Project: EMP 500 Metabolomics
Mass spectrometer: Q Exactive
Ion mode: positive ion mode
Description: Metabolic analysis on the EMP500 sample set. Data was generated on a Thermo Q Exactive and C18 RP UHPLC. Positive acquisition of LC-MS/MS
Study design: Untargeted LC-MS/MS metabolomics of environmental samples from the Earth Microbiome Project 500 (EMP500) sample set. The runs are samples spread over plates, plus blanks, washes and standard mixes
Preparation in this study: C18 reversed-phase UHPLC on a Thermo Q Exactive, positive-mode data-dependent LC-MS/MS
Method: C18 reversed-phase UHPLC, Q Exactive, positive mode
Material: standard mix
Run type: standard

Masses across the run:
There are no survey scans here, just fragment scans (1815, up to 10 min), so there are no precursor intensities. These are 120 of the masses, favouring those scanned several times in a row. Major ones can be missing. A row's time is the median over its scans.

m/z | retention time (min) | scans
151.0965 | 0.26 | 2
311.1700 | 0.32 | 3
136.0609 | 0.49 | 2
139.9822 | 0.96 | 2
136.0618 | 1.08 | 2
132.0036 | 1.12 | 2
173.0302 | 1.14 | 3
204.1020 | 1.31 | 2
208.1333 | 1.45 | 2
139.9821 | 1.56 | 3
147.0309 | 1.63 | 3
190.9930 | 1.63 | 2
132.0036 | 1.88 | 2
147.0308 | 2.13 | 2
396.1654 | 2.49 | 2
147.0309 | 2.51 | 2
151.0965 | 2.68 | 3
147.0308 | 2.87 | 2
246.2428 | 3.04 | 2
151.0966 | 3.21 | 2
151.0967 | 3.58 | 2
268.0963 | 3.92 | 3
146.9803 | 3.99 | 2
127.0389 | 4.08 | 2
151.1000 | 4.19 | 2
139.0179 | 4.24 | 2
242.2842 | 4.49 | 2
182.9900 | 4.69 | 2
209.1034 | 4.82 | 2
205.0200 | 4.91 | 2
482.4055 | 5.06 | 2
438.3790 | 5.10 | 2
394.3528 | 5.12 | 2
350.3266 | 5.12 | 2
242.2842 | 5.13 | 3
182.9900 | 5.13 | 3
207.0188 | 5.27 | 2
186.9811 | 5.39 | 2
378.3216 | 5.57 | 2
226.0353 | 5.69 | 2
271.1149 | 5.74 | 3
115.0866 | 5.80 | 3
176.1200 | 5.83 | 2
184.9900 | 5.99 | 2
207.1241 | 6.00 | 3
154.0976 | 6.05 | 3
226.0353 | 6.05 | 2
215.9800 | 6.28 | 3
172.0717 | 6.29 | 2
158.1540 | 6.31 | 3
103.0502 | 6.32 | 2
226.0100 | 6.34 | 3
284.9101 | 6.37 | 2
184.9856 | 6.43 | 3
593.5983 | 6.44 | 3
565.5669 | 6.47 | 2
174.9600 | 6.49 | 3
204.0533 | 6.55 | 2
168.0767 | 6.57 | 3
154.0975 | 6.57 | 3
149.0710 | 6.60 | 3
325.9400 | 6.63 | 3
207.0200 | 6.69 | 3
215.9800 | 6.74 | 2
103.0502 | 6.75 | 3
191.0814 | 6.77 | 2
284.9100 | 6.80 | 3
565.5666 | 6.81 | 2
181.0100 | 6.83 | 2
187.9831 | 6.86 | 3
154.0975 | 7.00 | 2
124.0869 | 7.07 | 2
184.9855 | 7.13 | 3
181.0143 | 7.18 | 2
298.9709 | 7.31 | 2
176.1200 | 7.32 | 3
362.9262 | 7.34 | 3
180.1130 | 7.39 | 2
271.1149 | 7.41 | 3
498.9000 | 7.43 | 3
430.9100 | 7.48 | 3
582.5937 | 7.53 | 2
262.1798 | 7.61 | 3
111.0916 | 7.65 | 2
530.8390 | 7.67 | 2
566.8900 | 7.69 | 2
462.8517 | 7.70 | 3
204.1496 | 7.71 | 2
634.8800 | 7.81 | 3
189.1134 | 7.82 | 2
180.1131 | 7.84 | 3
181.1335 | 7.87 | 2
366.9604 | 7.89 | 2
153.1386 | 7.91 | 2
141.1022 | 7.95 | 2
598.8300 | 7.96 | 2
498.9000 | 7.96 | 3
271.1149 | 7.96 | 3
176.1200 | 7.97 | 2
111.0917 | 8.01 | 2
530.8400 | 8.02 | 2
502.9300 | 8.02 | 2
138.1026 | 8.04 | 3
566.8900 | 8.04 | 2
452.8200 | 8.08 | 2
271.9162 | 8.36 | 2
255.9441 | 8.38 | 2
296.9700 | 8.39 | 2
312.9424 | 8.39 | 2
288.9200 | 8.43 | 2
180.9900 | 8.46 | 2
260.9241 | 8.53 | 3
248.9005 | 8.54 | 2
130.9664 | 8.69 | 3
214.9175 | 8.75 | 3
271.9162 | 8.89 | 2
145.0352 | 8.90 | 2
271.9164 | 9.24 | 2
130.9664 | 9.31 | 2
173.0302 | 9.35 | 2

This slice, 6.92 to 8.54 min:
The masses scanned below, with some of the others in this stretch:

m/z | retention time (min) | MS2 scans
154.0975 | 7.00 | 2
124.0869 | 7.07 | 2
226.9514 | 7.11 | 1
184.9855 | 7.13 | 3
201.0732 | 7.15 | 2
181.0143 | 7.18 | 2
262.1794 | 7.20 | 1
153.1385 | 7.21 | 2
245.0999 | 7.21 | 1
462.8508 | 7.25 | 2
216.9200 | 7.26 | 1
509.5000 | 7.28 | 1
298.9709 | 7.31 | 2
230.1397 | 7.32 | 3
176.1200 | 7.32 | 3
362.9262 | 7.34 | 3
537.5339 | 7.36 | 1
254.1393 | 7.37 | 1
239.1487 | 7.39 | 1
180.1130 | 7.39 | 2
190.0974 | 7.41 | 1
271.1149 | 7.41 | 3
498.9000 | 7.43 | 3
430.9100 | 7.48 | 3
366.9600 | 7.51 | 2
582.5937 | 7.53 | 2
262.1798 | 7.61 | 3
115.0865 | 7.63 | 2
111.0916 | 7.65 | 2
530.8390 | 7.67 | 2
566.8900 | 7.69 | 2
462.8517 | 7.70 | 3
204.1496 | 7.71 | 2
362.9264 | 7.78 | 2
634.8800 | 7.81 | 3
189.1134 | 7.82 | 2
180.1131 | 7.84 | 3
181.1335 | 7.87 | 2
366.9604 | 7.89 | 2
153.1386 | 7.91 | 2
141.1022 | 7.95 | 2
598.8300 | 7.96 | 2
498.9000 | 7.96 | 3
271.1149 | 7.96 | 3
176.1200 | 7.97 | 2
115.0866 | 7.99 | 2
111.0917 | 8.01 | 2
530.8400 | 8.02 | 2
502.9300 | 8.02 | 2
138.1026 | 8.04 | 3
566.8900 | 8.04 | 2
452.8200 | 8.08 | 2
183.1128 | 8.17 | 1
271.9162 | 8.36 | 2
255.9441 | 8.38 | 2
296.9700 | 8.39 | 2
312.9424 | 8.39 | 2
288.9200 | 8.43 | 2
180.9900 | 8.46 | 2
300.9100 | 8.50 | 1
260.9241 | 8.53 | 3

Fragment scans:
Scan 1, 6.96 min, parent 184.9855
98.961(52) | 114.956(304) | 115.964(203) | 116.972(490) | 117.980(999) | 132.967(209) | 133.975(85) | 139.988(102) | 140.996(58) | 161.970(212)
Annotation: Reads as inorganic or metal-containing ion. (p = 0.80)

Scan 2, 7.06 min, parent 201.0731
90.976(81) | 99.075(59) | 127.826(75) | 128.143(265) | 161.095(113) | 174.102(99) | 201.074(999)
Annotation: Tentative composition C8H10N4NaO+. Another ion of the same compound would help confirm this.

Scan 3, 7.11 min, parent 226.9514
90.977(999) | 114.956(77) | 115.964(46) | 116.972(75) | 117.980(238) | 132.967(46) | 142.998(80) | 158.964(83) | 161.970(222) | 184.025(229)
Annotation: Reads as salt cluster ion. (p = 0.80)

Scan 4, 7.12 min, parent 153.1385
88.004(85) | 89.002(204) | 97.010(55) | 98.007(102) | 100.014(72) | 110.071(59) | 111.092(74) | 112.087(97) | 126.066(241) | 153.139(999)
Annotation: Tentative composition C9H17N2+. A better scan would help confirm this.

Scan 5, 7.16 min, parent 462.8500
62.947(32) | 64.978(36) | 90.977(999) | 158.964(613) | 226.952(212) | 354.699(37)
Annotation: Reads as salt cluster ion (C4H8O10Cl2Na6K+). (p = 0.87)

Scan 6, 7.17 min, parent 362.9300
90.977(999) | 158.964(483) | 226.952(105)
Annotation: Reads as salt cluster ion. (p = 0.97)

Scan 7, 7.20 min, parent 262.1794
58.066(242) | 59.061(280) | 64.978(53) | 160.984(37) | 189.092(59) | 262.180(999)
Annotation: Tentative composition C16H24NO2+. A better scan would help confirm this.

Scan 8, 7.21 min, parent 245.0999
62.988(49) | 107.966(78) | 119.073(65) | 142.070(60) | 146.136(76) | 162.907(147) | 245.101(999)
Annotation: Tentative composition C9H18NaO6+. Another ion of the same compound would help confirm this.

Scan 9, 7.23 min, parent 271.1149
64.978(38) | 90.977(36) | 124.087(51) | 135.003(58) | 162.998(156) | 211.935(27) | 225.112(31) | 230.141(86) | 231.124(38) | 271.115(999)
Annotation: Reads as inorganic or metal-containing ion. A better scan would help confirm this. (p = 0.78)

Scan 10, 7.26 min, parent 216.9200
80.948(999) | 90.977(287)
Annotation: Reads as inorganic or metal-containing ion. A better scan would help confirm this. (p = 0.77)

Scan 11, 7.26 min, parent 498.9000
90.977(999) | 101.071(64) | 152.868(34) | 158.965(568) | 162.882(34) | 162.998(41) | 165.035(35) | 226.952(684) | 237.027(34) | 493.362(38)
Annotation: Reads as salt cluster ion. (p = 0.96)

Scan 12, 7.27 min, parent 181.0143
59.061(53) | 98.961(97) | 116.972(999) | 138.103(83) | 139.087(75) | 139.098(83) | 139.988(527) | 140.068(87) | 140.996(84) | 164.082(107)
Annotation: Reads as nickel adduct ion (NiC6H9N3+). (p = 0.54)

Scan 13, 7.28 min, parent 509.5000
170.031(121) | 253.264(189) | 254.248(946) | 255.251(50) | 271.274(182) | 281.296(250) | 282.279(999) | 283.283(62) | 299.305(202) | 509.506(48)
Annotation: Likely N-[2-(tetradecanoylamino)ethyl]hexadecanamide, CCCCCCCCCCCCCCCC(=O)NCCNC(=O)CCCCCCCCCCCCC or a close isomer (C32H64N2O2, [M+H]+). (p = 0.78). Likely class: Fatty Acyls.
Peak formulas, by exact mass:
  m/z 509.506 C32H65N2O2+ (precursor)
  m/z 299.305 C18H39N2O+
  m/z 282.279 C18H36NO+
  m/z 281.296 C18H37N2+
  m/z 271.274 C16H35N2O+
  m/z 254.248 C16H32NO+
  m/z 253.264 C16H33N2+

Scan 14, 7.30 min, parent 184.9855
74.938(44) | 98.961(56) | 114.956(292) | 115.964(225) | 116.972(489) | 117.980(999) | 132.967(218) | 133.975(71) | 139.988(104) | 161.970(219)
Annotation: Reads as inorganic or metal-containing ion. (p = 0.80)

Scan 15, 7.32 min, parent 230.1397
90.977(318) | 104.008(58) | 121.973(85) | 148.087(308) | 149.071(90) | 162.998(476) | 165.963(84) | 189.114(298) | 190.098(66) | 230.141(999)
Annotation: Tentative composition C12H16N5+. A better scan would help confirm this.

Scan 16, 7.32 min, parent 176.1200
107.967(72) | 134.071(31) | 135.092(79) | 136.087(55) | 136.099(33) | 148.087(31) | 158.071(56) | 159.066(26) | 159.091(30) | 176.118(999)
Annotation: Tentative composition C10H14N3+. (p = 0.84).
Peak formulas, by exact mass:
  m/z 176.118 C10H14N3+ (precursor)
  m/z 159.091 C10H11N2+
  m/z 148.087 C8H10N3+
  m/z 136.099 C8H12N2+•
  m/z 136.087 C7H10N3+
  m/z 135.092 C8H11N2+
  m/z 134.071 C7H8N3+

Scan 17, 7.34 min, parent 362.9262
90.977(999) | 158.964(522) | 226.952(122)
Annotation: Reads as salt cluster ion. (p = 0.94)

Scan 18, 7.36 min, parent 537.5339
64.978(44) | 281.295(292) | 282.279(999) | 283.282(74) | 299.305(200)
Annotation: [M+H]+ of C34H68N2O2; a weak lead is N-[2-(hexadecanoylamino)ethyl]hexadecanamide, CCCCCCCCCCCCCCCC(=O)NCCNC(=O)CCCCCCCCCCCCCCC or something close to it. (p = 0.67). Likely class: Fatty Acyls.
Peak formulas, by exact mass:
  m/z 299.305 C18H39N2O+
  m/z 282.279 C18H36NO+
  m/z 281.295 C18H37N2+

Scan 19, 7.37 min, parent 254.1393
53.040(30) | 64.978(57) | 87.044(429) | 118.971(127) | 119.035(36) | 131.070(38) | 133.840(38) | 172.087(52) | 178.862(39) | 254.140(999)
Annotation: By mass alone: 172.087 C10H10N3+, 87.044 C4H7O2+. Tentative formulas, best first: C13H20NO4+, score 0.16. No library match.

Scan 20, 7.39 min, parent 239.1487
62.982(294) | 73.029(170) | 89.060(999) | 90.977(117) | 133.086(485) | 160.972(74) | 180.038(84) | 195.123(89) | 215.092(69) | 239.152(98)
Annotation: [M+H]+ of C10H22O6, probably pentaethylene glycol, OCCOCCOCCOCCOCCO. (p = 0.84). Likely class: Organooxygen compounds.
Peak formulas, by exact mass:
  m/z 195.123 C8H19O5+
  m/z 133.086 C6H13O3+ (*CCOCCOCCO)
  m/z 89.060 C4H9O2+ (*CCOCCO)
  m/z 73.029 C3H5O2+
Candidates for C10H22O6 [M+H]+, with the chance of each:
  pentaethylene glycol, OCCOCCOCCOCCOCCO 84%
  something else 16%

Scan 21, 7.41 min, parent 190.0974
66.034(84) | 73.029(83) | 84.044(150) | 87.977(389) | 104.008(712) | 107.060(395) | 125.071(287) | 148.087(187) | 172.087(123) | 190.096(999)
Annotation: Tentative composition C10H12N3O+. (p = 0.66).
Peak formulas, by exact mass:
  m/z 190.096 C10H12N3O+ (precursor)
  m/z 172.087 C10H10N3+
  m/z 148.087 C8H10N3+
  m/z 125.071 C6H9N2O+
  m/z 107.060 C6H7N2+
  m/z 84.044 C4H6NO+
  m/z 66.034 C4H4N+
Candidates for C10H11N3O [M+H]+, with the chance of each:
  Cc1cc(C)n2c(=O)cc(C)nc2n1 (in silico) 11%
  something else 89%

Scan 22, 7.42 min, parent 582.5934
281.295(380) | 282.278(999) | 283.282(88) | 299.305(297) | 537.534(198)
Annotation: [M+NH4]+ of C36H72N2O2; a weak lead is N-[2-(hexadecanoylamino)ethyl]octadecanamide, CCCCCCCCCCCCCCCCCC(=O)NCCNC(=O)CCCCCCCCCCCCCCC or something close to it. (p = 0.51).
Peak formulas, by exact mass:
  m/z 537.534 C34H69N2O2+
  m/z 299.305 C18H39N2O+
  m/z 282.278 C18H36NO+
  m/z 281.295 C18H37N2+
Candidates for C36H72N2O2 [M+NH4]+, with the chance of each:
  N-[2-(hexadecanoylamino)ethyl]octadecanamide, CCCCCCCCCCCCCCCCCC(=O)NCCNC(=O)CCCCCCCCCCCCCCC 41%
  something else 59%

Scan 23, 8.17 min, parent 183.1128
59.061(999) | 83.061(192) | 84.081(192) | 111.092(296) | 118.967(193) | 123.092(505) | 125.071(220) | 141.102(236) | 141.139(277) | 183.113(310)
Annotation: Tentative composition C9H15N2O2+. (p = 0.63).
Peak formulas, by exact mass:
  m/z 183.113 C9H15N2O2+ (precursor)
  m/z 141.102 C7H13N2O+
  m/z 125.071 C6H9N2O+
  m/z 123.092 C7H11N2+
  m/z 111.092 C6H11N2+
  m/z 84.081 C5H10N+
  m/z 83.061 C4H7N2+
  m/z 59.061 C2H7N2+

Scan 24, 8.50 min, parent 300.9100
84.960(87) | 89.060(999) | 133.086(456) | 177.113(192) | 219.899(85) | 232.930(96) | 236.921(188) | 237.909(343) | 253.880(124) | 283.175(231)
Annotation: Reads as inorganic or metal-containing ion. A better scan would help confirm this. (p = 0.69)

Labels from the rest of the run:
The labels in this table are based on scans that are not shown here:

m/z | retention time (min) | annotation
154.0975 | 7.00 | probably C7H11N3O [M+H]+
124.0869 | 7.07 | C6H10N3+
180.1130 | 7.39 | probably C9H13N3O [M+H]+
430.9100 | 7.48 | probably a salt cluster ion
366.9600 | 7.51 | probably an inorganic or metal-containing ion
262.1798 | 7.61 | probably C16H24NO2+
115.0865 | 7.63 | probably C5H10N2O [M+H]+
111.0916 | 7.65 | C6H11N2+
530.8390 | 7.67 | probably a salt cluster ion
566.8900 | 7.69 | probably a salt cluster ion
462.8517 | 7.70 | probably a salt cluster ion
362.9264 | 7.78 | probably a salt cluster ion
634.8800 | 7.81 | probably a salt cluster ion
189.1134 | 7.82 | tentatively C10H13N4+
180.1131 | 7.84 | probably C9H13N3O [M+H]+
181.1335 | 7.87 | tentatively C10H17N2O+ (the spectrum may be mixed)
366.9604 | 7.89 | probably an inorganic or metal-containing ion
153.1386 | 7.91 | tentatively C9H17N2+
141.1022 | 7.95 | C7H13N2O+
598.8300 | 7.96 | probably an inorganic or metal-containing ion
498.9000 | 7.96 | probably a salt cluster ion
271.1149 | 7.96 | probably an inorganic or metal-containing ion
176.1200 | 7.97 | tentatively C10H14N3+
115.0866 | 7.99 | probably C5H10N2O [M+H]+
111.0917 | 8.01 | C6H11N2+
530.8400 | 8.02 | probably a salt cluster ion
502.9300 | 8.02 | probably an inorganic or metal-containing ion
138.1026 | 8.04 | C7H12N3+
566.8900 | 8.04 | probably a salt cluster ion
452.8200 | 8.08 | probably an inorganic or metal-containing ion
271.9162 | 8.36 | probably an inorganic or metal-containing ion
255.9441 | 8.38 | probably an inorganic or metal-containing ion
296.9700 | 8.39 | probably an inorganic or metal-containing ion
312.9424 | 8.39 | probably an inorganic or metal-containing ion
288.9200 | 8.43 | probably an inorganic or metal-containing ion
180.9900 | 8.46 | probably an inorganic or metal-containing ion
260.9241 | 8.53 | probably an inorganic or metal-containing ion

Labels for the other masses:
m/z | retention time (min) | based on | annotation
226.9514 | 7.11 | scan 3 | probably a salt cluster ion
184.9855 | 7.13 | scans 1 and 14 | probably an inorganic or metal-containing ion
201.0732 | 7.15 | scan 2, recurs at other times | tentatively C8H10N4NaO+ (perhaps background, or a peak's tail)
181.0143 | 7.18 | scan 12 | probably a nickel adduct ion
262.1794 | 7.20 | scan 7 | tentatively C16H24NO2+
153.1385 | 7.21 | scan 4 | tentatively C9H17N2+
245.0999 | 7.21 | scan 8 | tentatively C9H18NaO6+
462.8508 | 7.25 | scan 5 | probably a salt cluster ion
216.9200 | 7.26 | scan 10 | probably an inorganic or metal-containing ion
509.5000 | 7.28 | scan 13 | likely N-[2-(tetradecanoylamino)ethyl]hexadecanamide or an isomer, C32H64N2O2 [M+H]+, usually a lab contaminant
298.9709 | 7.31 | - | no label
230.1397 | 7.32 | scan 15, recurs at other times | tentatively C12H16N5+ (perhaps background, or a peak's tail)
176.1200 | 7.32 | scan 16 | tentatively C10H14N3+
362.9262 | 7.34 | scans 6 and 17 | probably a salt cluster ion
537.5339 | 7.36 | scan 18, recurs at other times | tentatively N-[2-(hexadecanoylamino)ethyl]hexadecanamide or an isomer, C34H68N2O2 [M+H]+, usually a lab contaminant (perhaps background, or a peak's tail)
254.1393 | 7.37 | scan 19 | no label
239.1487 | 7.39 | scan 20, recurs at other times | likely pentaethylene glycol, C10H22O6 [M+H]+, usually a lab contaminant (perhaps background, or a peak's tail)
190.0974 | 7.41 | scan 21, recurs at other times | tentatively C10H12N3O+ (perhaps background, or a peak's tail)
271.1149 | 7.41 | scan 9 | probably an inorganic or metal-containing ion
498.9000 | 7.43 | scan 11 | probably a salt cluster ion
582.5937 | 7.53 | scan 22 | tentatively N-[2-(hexadecanoylamino)ethyl]octadecanamide or an isomer, C36H72N2O2 [M+NH4]+, usually a lab contaminant
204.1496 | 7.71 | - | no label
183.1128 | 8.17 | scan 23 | tentatively C9H15N2O2+
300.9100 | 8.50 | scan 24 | probably an inorganic or metal-containing ion